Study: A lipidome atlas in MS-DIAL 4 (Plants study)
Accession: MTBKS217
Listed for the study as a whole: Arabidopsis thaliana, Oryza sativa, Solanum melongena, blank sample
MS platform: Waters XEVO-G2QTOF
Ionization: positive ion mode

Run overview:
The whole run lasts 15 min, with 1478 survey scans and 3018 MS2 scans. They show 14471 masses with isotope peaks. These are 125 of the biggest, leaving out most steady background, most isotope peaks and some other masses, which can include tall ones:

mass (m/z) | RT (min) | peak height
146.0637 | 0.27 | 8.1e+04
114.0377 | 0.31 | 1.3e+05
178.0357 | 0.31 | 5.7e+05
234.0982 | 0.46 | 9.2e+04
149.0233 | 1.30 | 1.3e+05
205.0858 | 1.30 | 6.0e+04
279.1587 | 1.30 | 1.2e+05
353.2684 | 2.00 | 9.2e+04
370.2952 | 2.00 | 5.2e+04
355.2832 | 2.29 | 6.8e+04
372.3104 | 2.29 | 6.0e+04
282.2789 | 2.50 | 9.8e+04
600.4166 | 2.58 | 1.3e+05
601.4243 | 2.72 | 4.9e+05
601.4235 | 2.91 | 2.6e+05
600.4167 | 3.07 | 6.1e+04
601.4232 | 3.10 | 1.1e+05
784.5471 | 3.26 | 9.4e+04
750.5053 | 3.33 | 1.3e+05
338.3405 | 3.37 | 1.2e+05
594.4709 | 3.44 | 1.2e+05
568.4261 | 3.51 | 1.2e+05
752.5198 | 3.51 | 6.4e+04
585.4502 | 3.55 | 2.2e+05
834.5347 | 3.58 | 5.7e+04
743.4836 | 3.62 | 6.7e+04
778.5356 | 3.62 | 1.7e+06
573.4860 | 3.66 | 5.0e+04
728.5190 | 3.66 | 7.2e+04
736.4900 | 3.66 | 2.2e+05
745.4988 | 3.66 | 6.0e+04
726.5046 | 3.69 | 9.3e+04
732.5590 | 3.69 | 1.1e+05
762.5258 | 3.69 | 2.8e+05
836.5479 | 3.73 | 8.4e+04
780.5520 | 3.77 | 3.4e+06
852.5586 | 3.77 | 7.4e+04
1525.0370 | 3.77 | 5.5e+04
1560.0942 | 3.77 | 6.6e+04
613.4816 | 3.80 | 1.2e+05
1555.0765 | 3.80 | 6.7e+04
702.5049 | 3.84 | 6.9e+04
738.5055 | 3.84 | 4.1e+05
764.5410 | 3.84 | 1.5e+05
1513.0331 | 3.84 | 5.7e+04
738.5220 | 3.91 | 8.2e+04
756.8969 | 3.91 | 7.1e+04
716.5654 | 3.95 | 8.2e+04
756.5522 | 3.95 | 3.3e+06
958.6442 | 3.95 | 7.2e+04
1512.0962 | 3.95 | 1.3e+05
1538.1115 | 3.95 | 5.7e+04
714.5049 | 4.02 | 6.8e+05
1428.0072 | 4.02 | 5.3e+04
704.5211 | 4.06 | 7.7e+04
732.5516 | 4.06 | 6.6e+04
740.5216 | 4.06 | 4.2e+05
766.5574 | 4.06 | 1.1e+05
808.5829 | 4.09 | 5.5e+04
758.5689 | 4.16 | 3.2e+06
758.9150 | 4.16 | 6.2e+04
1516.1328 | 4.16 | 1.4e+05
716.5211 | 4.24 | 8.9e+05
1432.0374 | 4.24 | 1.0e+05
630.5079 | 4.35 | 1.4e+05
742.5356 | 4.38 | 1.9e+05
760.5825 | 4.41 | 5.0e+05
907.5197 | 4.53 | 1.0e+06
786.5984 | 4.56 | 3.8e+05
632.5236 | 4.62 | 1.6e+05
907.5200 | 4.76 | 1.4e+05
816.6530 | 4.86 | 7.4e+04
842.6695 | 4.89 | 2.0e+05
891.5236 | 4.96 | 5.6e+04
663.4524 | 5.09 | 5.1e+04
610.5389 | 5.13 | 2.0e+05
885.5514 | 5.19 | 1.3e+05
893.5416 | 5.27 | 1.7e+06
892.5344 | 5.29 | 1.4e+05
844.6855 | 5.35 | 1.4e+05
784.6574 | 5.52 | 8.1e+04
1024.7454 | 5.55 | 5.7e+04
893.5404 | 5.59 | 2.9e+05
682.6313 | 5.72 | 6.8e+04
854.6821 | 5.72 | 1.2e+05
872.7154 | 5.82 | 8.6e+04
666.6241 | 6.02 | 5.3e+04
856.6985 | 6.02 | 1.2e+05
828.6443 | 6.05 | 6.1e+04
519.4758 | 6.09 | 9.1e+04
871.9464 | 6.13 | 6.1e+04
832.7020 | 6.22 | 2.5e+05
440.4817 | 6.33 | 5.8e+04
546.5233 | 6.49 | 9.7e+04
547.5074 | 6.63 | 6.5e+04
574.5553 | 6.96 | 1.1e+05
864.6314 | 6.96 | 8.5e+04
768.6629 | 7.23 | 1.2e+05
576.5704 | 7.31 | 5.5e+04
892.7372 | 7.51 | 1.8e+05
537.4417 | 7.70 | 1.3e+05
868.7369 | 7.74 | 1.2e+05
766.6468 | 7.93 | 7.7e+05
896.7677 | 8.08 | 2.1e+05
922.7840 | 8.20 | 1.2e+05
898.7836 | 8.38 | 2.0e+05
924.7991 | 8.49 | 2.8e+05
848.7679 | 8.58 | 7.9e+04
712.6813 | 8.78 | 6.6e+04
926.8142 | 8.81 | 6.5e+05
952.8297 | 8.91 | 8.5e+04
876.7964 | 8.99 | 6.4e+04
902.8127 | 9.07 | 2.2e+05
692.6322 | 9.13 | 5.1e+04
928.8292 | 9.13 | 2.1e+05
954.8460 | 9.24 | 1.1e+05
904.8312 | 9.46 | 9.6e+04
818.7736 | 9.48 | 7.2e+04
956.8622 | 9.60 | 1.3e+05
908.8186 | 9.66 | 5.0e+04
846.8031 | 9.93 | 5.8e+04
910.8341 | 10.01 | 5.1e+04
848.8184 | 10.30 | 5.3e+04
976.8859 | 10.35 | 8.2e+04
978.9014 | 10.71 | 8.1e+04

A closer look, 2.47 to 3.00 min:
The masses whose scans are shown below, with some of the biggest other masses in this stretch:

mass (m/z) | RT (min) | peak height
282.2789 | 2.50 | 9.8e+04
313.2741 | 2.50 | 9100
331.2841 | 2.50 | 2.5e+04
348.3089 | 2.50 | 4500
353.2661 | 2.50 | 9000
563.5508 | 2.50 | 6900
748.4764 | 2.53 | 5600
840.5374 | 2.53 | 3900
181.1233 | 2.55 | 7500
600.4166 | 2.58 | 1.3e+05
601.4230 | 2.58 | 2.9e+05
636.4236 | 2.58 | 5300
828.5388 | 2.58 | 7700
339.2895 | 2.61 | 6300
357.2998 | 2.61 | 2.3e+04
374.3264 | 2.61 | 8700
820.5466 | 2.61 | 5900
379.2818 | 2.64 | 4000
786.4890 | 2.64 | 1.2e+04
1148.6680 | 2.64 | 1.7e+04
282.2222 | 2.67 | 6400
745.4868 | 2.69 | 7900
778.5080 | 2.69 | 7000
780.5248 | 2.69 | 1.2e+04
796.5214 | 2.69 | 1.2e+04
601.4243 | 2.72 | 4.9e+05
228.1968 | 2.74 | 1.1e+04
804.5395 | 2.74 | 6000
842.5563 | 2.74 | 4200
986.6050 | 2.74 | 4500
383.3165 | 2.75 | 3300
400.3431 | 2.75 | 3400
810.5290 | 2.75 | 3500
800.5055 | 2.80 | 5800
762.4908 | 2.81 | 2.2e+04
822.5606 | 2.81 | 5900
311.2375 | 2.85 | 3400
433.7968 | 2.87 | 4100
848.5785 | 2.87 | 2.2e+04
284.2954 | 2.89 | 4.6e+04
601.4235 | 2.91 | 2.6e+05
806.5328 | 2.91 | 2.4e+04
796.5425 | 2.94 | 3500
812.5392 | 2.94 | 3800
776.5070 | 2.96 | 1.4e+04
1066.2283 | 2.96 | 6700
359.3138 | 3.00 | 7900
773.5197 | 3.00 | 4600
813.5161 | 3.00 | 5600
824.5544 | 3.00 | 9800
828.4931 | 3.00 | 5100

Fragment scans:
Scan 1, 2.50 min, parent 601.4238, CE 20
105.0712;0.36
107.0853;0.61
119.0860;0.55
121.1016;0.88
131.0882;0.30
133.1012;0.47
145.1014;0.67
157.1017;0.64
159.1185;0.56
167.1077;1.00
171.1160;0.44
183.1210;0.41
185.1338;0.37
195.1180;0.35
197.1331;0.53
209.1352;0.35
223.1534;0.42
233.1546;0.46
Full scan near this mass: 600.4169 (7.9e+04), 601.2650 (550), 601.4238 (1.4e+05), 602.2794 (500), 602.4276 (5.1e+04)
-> Ion formula C40H57O4+; adduct and structure open. Likely class: Prenol lipids.
Assigned peaks: 105.0712 C8H9+; 107.0853 C8H11+; 119.0860 C9H11+; 133.1012 C10H13+; 145.1014 C11H13+; 157.1017 C12H13+; 167.1077 C10H15O2+; 185.1338 C14H17+; 195.1180 C15H15+; 197.1331 C15H17+; 233.1546 C15H21O2+

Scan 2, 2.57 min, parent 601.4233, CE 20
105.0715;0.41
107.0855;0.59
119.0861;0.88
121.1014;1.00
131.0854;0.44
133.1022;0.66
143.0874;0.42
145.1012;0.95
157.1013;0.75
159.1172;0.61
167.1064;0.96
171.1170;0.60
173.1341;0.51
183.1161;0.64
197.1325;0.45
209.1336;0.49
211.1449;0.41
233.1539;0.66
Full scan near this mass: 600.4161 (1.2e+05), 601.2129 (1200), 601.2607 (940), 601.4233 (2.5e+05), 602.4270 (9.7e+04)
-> Ion formula C40H57O4+; adduct and structure open.
Assigned peaks: 107.0855 C8H11+; 119.0861 C9H11+; 131.0854 C10H11+; 133.1022 C10H13+; 145.1012 C11H13+; 157.1013 C12H13+; 159.1172 C12H15+; 167.1064 C10H15O2+; 171.1170 C13H15+; 173.1341 C13H17+; 197.1325 C15H17+; 209.1336 C16H17+; 233.1539 C15H21O2+

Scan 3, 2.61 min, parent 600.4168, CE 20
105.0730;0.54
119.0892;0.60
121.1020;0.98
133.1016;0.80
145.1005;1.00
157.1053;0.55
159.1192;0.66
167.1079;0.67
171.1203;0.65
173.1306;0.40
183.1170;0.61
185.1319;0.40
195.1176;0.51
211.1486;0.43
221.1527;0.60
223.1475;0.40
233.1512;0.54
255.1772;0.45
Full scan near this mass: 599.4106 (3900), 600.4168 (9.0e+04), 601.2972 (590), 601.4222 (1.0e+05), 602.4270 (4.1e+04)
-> Low-mass fragments fit 133.1016 C10H13+. No confident formula. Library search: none.

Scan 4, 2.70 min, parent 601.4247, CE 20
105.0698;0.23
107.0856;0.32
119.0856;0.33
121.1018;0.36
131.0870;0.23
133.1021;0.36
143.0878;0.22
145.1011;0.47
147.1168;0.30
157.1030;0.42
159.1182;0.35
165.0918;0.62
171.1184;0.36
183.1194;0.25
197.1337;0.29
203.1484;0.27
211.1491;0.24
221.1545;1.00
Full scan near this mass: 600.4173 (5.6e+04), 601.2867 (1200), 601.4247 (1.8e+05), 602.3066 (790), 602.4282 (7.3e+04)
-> Ion formula C40H57O4+; adduct and structure open.
Assigned peaks: 105.0698 C8H9+; 107.0856 C8H11+; 119.0856 C9H11+; 131.0870 C10H11+; 133.1021 C10H13+; 145.1011 C11H13+; 147.1168 C11H15+; 159.1182 C12H15+; 165.0918 C10H13O2+; 171.1184 C13H15+; 197.1337 C15H17+; 211.1491 C16H19+; 221.1545 C14H21O2+

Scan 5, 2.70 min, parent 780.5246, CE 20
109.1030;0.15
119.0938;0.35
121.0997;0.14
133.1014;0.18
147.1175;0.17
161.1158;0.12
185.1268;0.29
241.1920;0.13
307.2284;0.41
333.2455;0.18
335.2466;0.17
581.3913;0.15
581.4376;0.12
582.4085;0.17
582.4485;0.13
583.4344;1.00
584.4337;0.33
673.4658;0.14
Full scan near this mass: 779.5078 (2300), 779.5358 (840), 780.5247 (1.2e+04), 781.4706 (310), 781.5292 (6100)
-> Low-mass fragments fit 147.1175 C11H15+, 133.1014 C10H13+. No confident formula. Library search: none.

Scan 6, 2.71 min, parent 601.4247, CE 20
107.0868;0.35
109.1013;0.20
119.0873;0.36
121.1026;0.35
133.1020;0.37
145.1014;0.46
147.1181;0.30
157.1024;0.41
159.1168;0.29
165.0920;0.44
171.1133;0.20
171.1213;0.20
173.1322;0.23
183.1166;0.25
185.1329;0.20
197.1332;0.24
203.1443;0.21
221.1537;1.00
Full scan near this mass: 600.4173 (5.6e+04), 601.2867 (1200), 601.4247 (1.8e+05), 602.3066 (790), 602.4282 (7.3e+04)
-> Ion formula C40H57O4+; adduct and structure open. Likely class: Prenol lipids.
Assigned peaks: 107.0868 C8H11+; 109.1013 C8H13+; 133.1020 C10H13+; 145.1014 C11H13+; 147.1181 C11H15+; 157.1024 C12H13+; 159.1168 C12H15+; 165.0920 C10H13O2+; 173.1322 C13H17+; 183.1166 C14H15+; 185.1329 C14H17+; 197.1332 C15H17+; 203.1443 C14H19O+; 221.1537 C14H21O2+

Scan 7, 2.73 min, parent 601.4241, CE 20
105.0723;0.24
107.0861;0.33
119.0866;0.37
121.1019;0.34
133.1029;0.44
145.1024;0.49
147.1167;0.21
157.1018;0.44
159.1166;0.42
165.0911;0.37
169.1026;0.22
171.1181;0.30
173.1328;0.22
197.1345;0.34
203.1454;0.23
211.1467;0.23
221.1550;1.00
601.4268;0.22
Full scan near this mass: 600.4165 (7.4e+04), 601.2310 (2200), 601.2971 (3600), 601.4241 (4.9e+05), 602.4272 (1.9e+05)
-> Ion formula C40H57O4+; adduct and structure open.
Assigned peaks: 107.0861 C8H11+; 119.0866 C9H11+; 145.1024 C11H13+; 147.1167 C11H15+; 157.1018 C12H13+; 159.1166 C12H15+; 165.0911 C10H13O2+; 169.1026 C13H13+; 171.1181 C13H15+; 173.1328 C13H17+; 221.1550 C14H21O2+; 601.4268 C40H57O4+ (precursor)

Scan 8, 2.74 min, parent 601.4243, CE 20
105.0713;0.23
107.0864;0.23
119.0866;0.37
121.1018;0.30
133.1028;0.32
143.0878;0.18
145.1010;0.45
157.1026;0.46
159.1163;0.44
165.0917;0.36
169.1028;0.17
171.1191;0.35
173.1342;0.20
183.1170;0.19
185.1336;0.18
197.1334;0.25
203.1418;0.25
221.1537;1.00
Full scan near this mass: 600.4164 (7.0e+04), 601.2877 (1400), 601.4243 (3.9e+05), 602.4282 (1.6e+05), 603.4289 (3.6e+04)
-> Ion formula C40H57O4+; adduct and structure open.
Assigned peaks: 107.0864 C8H11+; 119.0866 C9H11+; 145.1010 C11H13+; 157.1026 C12H13+; 159.1163 C12H15+; 165.0917 C10H13O2+; 169.1028 C13H13+; 183.1170 C14H15+; 185.1336 C14H17+; 197.1334 C15H17+; 221.1537 C14H21O2+

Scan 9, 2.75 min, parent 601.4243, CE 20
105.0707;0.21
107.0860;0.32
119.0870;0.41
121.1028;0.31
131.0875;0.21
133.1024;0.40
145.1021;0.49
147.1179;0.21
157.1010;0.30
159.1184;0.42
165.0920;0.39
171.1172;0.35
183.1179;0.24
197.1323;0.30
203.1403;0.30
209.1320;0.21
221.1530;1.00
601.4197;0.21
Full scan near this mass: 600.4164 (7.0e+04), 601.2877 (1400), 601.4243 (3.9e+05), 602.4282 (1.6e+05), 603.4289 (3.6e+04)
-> Ion formula C40H57O4+; adduct and structure open.
Assigned peaks: 105.0707 C8H9+; 107.0860 C8H11+; 133.1024 C10H13+; 145.1021 C11H13+; 147.1179 C11H15+; 157.1010 C12H13+; 165.0920 C10H13O2+; 171.1172 C13H15+; 183.1179 C14H15+; 197.1323 C15H17+; 209.1320 C16H17+; 221.1530 C14H21O2+

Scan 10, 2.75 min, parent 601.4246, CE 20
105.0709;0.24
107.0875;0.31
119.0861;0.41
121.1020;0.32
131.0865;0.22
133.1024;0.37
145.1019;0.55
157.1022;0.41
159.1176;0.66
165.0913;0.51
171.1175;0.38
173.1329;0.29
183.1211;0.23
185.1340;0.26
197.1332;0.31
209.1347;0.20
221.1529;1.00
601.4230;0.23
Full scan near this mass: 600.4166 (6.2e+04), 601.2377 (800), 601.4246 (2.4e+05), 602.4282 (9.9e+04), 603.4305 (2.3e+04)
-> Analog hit: Antheraxanthin | CC(C=CC=C(C)C=CC1=C(C)CC(O)CC1(C)C)=CC=CC=C(C)C=CC=C(C)C=CC12OC1(C)CC(O)CC2(C)C | [M+H]+ | delta +15.9949 | +O. That gives C40H56O4 ([M+H]+). The link is tentative.
Assigned peaks: 105.0709 C8H9+; 119.0861 C9H11+; 131.0865 C10H11+; 133.1024 C10H13+; 145.1019 C11H13+; 157.1022 C12H13+; 159.1176 C12H15+; 165.0913 C10H13O2+; 171.1175 C13H15+; 173.1329 C13H17+; 185.1340 C14H17+; 197.1332 C15H17+; 221.1529 C14H21O2+; 601.4230 C40H57O4+ (precursor)

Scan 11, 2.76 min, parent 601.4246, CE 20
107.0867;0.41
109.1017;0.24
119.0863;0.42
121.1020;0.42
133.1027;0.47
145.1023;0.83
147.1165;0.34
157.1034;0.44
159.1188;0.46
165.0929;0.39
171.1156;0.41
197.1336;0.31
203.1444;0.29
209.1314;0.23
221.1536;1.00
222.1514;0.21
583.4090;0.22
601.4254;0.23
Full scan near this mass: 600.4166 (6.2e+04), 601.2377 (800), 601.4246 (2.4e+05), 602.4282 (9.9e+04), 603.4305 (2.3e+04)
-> Ion formula C40H57O4+; adduct and structure open. Likely class: Prenol lipids.
Assigned peaks: 107.0867 C8H11+; 109.1017 C8H13+; 119.0863 C9H11+; 145.1023 C11H13+; 147.1165 C11H15+; 197.1336 C15H17+; 203.1444 C14H19O+; 221.1536 C14H21O2+; 601.4254 C40H57O4+ (precursor)

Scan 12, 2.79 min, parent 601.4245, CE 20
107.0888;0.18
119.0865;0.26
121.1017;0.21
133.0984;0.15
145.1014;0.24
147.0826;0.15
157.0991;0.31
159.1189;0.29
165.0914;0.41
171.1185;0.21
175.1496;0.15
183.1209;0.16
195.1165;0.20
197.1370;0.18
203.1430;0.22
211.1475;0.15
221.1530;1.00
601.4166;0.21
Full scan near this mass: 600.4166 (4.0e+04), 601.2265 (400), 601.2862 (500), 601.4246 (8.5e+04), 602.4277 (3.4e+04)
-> Ion formula C40H57O4+; adduct and structure open. Likely class: Prenol lipids.
Assigned peaks: 119.0865 C9H11+; 145.1014 C11H13+; 165.0914 C10H13O2+; 175.1496 C13H19+; 195.1165 C15H15+; 203.1430 C14H19O+; 211.1475 C16H19+; 221.1530 C14H21O2+

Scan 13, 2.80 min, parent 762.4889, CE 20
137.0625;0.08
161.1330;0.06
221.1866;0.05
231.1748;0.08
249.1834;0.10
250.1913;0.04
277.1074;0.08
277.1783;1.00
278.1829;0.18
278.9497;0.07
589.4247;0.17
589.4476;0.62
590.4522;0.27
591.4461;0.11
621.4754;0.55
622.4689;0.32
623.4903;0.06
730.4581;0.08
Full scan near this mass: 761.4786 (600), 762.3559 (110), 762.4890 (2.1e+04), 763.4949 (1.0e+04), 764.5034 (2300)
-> Tentative composition C39H73NO11P+.
Assigned peaks: 161.1330 C12H17+; 231.1748 C16H23O+; 589.4247 C32H62O7P+; 589.4476 C36H61O6+; 621.4754 C37H65O7+; 622.4689 C36H64NO7+; 623.4903 C37H67O7+

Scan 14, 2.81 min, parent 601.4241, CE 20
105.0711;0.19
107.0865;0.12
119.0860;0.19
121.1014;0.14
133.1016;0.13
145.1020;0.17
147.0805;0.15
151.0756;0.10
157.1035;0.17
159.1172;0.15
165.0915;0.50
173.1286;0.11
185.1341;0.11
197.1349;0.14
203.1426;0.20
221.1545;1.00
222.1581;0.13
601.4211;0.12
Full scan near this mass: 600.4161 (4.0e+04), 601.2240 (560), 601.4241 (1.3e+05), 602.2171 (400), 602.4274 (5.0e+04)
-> Ion formula C40H57O4+; adduct and structure open. Likely class: Prenol lipids.
Assigned peaks: 105.0711 C8H9+; 107.0865 C8H11+; 119.0860 C9H11+; 133.1016 C10H13+; 145.1020 C11H13+; 147.0805 C10H11O+; 151.0756 C9H11O2+; 159.1172 C12H15+; 165.0915 C10H13O2+; 185.1341 C14H17+; 203.1426 C14H19O+; 221.1545 C14H21O2+; 601.4211 C40H57O4+ (precursor)

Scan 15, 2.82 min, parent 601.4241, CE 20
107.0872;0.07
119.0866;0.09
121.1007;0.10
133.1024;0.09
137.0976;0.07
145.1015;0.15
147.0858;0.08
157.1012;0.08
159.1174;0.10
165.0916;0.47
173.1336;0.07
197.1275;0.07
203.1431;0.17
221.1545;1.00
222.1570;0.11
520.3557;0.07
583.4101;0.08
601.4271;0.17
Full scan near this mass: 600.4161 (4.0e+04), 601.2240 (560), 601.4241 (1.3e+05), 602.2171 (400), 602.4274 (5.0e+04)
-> Ion formula C40H57O4+; adduct and structure open.
Assigned peaks: 119.0866 C9H11+; 133.1024 C10H13+; 137.0976 C9H13O+; 145.1015 C11H13+; 157.1012 C12H13+; 159.1174 C12H15+; 165.0916 C10H13O2+; 173.1336 C13H17+; 203.1431 C14H19O+; 221.1545 C14H21O2+; 601.4271 C40H57O4+ (precursor)

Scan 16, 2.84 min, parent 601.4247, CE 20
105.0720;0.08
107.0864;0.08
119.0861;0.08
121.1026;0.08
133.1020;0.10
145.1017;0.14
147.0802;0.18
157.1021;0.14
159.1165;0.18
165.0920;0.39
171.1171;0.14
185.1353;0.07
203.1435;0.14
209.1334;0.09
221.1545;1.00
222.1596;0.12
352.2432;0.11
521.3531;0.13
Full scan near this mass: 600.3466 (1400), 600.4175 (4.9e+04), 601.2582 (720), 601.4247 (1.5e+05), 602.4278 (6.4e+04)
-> Ion formula C40H57O4+; adduct and structure open.
Assigned peaks: 107.0864 C8H11+; 119.0861 C9H11+; 133.1020 C10H13+; 145.1017 C11H13+; 147.0802 C10H11O+; 157.1021 C12H13+; 159.1165 C12H15+; 165.0920 C10H13O2+; 171.1171 C13H15+; 203.1435 C14H19O+; 209.1334 C16H17+; 221.1545 C14H21O2+

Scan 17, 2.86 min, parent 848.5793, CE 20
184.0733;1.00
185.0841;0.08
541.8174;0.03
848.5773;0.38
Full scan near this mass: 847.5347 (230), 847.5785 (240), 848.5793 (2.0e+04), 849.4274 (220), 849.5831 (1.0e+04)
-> Likely formula C48H82NO9P ([M+H]+, ion C48H83NO9P+).
Assigned peaks: 184.0733 C5H15NO4P+; 848.5773 C48H83NO9P+ (precursor)

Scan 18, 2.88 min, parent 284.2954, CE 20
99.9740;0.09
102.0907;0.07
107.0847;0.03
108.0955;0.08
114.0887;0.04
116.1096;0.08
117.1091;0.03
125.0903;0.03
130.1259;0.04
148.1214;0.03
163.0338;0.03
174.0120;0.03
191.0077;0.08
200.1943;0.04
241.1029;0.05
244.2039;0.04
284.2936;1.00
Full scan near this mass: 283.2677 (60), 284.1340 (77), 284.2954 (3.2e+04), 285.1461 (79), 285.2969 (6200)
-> Tentative composition C18H38NO+. This scan alone may not settle the call.

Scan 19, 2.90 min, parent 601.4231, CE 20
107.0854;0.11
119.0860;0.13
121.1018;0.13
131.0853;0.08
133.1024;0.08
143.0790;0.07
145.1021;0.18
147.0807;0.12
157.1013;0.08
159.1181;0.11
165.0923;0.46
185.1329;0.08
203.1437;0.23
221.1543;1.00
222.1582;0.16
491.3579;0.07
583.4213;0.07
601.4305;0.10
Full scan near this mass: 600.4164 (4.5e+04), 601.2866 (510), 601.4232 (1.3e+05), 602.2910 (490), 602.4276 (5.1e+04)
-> Ion formula C40H57O4+; adduct and structure open.
Assigned peaks: 107.0854 C8H11+; 119.0860 C9H11+; 131.0853 C10H11+; 133.1024 C10H13+; 145.1021 C11H13+; 147.0807 C10H11O+; 157.1013 C12H13+; 159.1181 C12H15+; 165.0923 C10H13O2+; 185.1329 C14H17+; 203.1437 C14H19O+; 221.1543 C14H21O2+; 601.4305 C40H57O4+ (precursor)

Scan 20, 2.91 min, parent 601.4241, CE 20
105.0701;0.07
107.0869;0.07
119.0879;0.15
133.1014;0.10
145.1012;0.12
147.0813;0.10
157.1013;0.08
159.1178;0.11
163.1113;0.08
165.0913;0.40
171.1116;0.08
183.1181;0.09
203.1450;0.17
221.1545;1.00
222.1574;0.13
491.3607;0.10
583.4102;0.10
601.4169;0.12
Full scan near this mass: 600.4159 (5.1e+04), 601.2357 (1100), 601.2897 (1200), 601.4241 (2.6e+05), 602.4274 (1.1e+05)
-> Ion formula C40H57O4+; adduct and structure open.
Assigned peaks: 105.0701 C8H9+; 107.0869 C8H11+; 133.1014 C10H13+; 145.1012 C11H13+; 147.0813 C10H11O+; 157.1013 C12H13+; 159.1178 C12H15+; 163.1113 C11H15O+; 165.0913 C10H13O2+; 183.1181 C14H15+; 203.1450 C14H19O+; 221.1545 C14H21O2+

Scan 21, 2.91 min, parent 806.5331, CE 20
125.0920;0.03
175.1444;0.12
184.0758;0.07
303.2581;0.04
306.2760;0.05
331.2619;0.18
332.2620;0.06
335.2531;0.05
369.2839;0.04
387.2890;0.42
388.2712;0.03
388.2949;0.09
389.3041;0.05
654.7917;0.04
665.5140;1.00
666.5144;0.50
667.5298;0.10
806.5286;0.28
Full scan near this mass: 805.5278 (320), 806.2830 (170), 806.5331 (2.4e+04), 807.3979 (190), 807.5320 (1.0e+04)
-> Tentative composition C45H77NO9P+.

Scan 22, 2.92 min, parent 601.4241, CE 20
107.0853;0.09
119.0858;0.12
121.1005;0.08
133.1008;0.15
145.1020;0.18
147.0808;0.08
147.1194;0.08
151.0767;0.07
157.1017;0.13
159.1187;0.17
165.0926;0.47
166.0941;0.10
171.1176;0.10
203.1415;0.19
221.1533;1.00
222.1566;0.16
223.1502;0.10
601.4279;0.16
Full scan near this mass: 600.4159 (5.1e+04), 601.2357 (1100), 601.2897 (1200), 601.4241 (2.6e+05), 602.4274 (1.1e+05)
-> Ion formula C40H57O4+; adduct and structure open. Likely class: Prenol lipids.
Assigned peaks: 107.0853 C8H11+; 119.0858 C9H11+; 133.1008 C10H13+; 145.1020 C11H13+; 147.0808 C10H11O+; 151.0767 C9H11O2+; 157.1017 C12H13+; 165.0926 C10H13O2+; 171.1176 C13H15+; 221.1533 C14H21O2+; 223.1502 C17H19+; 601.4279 C40H57O4+ (precursor)

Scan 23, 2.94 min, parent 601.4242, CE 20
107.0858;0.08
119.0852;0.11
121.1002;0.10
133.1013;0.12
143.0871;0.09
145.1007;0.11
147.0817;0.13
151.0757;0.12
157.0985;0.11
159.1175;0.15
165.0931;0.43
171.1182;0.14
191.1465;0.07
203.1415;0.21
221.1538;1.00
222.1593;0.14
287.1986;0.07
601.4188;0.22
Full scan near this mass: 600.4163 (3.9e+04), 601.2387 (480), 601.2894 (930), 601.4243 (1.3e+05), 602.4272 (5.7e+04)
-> Ion formula C40H57O4+; adduct and structure open.
Assigned peaks: 107.0858 C8H11+; 119.0852 C9H11+; 133.1013 C10H13+; 145.1007 C11H13+; 147.0817 C10H11O+; 151.0757 C9H11O2+; 159.1175 C12H15+; 171.1182 C13H15+; 221.1538 C14H21O2+

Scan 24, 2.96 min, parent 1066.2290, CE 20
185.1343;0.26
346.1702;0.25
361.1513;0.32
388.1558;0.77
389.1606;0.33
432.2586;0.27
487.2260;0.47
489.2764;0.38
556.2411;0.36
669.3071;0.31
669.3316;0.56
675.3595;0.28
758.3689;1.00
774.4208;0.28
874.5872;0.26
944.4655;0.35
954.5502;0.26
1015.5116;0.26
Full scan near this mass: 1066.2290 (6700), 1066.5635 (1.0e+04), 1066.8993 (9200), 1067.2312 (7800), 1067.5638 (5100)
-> Likely multiply charged ion. This ion alone may not settle the call. The spectrum may be mixed.

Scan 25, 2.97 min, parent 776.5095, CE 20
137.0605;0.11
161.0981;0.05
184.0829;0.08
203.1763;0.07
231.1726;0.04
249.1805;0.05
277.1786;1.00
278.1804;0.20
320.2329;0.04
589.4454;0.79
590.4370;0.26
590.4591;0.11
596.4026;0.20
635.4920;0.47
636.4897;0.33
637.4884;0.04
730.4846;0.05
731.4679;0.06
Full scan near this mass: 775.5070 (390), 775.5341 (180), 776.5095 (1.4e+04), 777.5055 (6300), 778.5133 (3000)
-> Tentative composition C40H75NO11P+.
Assigned peaks: 137.0605 C8H9O2+; 184.0829 C5H14NO6+; 589.4454 C36H61O6+; 635.4920 C38H67O7+; 636.4897 C38H69O5P+•

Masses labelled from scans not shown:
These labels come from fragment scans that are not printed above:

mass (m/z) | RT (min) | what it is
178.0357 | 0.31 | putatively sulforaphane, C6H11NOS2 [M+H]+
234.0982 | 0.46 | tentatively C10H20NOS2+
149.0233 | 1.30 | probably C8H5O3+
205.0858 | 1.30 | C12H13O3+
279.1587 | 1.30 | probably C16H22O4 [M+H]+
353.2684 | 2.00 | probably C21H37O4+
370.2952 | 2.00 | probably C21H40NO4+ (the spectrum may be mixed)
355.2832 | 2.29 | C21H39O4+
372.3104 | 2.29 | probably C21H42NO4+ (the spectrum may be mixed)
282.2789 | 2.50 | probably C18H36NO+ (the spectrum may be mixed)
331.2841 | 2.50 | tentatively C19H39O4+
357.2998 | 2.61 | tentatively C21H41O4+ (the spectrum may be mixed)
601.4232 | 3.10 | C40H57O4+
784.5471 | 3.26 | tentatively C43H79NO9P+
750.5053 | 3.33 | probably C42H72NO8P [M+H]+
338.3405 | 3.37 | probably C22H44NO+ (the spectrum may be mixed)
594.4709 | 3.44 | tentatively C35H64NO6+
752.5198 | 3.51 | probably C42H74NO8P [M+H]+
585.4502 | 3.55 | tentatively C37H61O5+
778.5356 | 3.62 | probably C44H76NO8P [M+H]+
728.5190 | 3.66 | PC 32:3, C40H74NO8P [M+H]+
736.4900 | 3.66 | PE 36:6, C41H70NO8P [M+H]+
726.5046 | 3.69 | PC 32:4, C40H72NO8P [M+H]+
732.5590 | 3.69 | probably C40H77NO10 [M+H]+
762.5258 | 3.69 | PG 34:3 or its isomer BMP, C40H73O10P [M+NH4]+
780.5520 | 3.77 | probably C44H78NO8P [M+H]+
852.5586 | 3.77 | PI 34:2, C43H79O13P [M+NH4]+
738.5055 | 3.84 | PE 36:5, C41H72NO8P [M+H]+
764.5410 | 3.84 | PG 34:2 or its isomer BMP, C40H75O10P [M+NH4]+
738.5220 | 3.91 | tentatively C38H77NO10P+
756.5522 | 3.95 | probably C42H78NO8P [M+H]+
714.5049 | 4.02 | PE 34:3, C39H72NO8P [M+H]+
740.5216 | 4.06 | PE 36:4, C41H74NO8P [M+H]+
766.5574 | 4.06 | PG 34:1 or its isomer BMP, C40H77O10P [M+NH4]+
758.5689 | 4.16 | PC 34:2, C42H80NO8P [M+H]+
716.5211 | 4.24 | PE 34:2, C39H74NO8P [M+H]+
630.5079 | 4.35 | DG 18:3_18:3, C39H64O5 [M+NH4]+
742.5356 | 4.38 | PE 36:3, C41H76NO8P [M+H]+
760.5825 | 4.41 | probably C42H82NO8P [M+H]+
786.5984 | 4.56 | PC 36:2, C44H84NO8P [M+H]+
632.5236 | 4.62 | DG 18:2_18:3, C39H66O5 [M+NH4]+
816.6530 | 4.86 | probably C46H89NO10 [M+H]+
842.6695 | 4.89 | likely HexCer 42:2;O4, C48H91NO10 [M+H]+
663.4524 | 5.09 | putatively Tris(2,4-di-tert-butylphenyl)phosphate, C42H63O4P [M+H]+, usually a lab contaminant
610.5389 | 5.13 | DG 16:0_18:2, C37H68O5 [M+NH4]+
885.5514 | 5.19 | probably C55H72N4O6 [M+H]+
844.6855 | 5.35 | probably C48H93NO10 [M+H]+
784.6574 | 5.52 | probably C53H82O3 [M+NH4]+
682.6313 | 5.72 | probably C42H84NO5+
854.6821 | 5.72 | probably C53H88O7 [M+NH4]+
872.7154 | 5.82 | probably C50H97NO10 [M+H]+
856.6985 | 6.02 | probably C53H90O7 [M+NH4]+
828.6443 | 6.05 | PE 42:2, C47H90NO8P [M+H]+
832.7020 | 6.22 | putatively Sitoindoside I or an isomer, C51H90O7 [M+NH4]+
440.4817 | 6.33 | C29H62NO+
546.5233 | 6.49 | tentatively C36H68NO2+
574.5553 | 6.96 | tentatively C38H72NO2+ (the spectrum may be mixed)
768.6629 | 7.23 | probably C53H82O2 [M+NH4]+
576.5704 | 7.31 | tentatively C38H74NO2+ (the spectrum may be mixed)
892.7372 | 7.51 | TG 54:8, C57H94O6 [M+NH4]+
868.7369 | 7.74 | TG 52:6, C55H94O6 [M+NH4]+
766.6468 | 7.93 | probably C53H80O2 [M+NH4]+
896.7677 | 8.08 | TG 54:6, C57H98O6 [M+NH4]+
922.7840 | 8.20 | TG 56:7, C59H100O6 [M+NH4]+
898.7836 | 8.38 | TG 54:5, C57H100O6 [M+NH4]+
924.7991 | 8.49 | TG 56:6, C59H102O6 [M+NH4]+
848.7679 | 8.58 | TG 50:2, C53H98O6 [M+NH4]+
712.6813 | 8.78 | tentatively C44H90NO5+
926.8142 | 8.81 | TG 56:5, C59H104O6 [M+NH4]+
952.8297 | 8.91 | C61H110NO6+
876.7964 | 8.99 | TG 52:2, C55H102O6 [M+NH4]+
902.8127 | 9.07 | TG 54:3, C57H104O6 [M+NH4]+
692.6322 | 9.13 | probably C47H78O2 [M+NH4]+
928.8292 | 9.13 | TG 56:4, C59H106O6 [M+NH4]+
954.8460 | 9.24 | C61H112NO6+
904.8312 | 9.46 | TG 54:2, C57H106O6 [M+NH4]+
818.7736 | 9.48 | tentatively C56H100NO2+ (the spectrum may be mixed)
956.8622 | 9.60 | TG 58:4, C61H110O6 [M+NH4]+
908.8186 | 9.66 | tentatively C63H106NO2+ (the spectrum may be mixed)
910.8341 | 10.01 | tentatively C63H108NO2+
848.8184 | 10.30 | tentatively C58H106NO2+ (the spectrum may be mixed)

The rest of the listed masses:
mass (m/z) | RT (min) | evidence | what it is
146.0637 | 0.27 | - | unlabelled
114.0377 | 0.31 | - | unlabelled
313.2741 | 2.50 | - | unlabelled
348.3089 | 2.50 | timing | probably [M+NH4]+ of the molecule that gives 331.2841 (tentatively C19H38O4)
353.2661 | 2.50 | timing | probably [M+Na]+ of the molecule that gives 331.2841 (tentatively C19H38O4)
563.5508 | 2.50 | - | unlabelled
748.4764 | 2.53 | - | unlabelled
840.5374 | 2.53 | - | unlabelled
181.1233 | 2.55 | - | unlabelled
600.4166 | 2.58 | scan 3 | unlabelled
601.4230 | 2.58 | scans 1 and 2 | C40H57O4+
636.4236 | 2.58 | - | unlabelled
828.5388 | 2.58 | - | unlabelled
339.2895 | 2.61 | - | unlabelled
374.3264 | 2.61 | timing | probably [M+NH4]+ of the molecule that gives 357.2998 (tentatively C21H40O4)
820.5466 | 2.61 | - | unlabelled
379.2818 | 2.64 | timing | probably [M+Na]+ of the molecule that gives 357.2998 (tentatively C21H40O4)
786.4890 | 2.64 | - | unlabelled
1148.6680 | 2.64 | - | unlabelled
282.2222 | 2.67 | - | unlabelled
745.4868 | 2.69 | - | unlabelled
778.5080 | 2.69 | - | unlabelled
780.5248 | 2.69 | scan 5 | unlabelled
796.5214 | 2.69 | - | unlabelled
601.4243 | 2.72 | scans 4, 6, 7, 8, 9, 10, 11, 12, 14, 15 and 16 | probably C40H56O4 [M+H]+
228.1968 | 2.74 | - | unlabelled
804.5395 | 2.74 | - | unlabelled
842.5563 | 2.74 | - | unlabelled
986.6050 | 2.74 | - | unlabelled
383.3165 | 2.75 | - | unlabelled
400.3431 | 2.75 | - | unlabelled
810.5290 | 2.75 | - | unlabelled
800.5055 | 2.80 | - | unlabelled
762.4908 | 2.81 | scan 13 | tentatively C39H73NO11P+
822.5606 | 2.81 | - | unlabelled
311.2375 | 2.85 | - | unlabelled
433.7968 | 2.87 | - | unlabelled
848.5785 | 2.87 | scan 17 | probably C48H82NO9P [M+H]+
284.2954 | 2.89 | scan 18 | tentatively C18H38NO+
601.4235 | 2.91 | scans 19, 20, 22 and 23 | C40H57O4+
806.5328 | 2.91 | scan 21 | tentatively C45H77NO9P+
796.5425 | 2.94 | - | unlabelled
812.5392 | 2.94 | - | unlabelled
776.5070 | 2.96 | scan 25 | tentatively C40H75NO11P+
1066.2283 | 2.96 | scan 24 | probably a multiply charged ion
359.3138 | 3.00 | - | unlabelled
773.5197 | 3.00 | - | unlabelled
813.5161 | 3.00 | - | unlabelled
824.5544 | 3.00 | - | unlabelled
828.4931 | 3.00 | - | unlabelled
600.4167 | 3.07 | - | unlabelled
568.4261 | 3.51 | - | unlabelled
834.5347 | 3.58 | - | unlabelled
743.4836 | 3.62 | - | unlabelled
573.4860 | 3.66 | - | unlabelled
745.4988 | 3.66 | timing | probably [M+H]+ of the molecule that gives 762.5258 (PG 34:3 or its isomer BMP)
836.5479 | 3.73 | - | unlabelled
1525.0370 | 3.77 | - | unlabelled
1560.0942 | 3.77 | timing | probably [2M+H]+ of the molecule that gives 780.5520 (C44H78NO8P)
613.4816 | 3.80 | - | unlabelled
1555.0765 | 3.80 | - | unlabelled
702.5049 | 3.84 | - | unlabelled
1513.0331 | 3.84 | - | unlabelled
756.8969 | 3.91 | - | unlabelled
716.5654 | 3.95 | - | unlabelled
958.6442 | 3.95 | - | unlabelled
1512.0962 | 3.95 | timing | probably [2M+H]+ of the molecule that gives 756.5522 (C42H78NO8P)
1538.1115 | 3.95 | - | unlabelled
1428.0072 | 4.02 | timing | probably [2M+H]+ of the molecule that gives 714.5049 (PE 34:3)
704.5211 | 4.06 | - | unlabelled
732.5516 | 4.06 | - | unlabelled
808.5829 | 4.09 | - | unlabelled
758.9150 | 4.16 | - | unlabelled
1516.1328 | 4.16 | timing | probably [2M+H]+ of the molecule that gives 758.5689 (PC 34:2)
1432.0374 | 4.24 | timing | probably [2M+H]+ of the molecule that gives 716.5211 (PE 34:2)
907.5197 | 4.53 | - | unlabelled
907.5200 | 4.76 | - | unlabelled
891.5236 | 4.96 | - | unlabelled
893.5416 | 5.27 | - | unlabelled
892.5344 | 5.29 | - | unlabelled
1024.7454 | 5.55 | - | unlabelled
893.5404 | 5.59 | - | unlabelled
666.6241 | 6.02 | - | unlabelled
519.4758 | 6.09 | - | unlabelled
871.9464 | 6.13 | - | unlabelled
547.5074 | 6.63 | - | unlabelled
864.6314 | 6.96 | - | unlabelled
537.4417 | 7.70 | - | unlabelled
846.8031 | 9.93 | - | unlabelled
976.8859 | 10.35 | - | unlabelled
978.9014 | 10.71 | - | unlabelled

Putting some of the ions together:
- At 2.50 min, 3 masses probably come from one molecule, C19H38O4: 331.2841 [M+H]+, 353.2661 [M+Na]+ and 348.3089 [M+NH4]+.
- At 2.61 min, 3 masses probably come from one molecule, C21H40O4: 357.2998 [M+H]+, 379.2818 [M+Na]+ and 374.3264 [M+NH4]+.
- At 3.69 min, 2 masses probably come from one molecule, PG 34:3 or its isomer BMP (C40H73O10P): 762.5258 [M+NH4]+ and 745.4988 [M+H]+.
- At 3.77 min, 2 masses probably come from one molecule, C44H78NO8P: 780.5520 [M+H]+ and 1560.0942 [2M+H]+.
- At 3.95 min, 2 masses probably come from one molecule, C42H78NO8P: 756.5522 [M+H]+ and 1512.0962 [2M+H]+.
- At 4.02 min, 2 masses probably come from one molecule, PE 34:3 (C39H72NO8P): 714.5049 [M+H]+ and 1428.0072 [2M+H]+.
- At 4.16 min, 2 masses probably come from one molecule, PC 34:2 (C42H80NO8P): 758.5689 [M+H]+ and 1516.1328 [2M+H]+.
- At 4.24 min, 2 masses probably come from one molecule, PE 34:2 (C39H74NO8P): 716.5211 [M+H]+ and 1432.0374 [2M+H]+.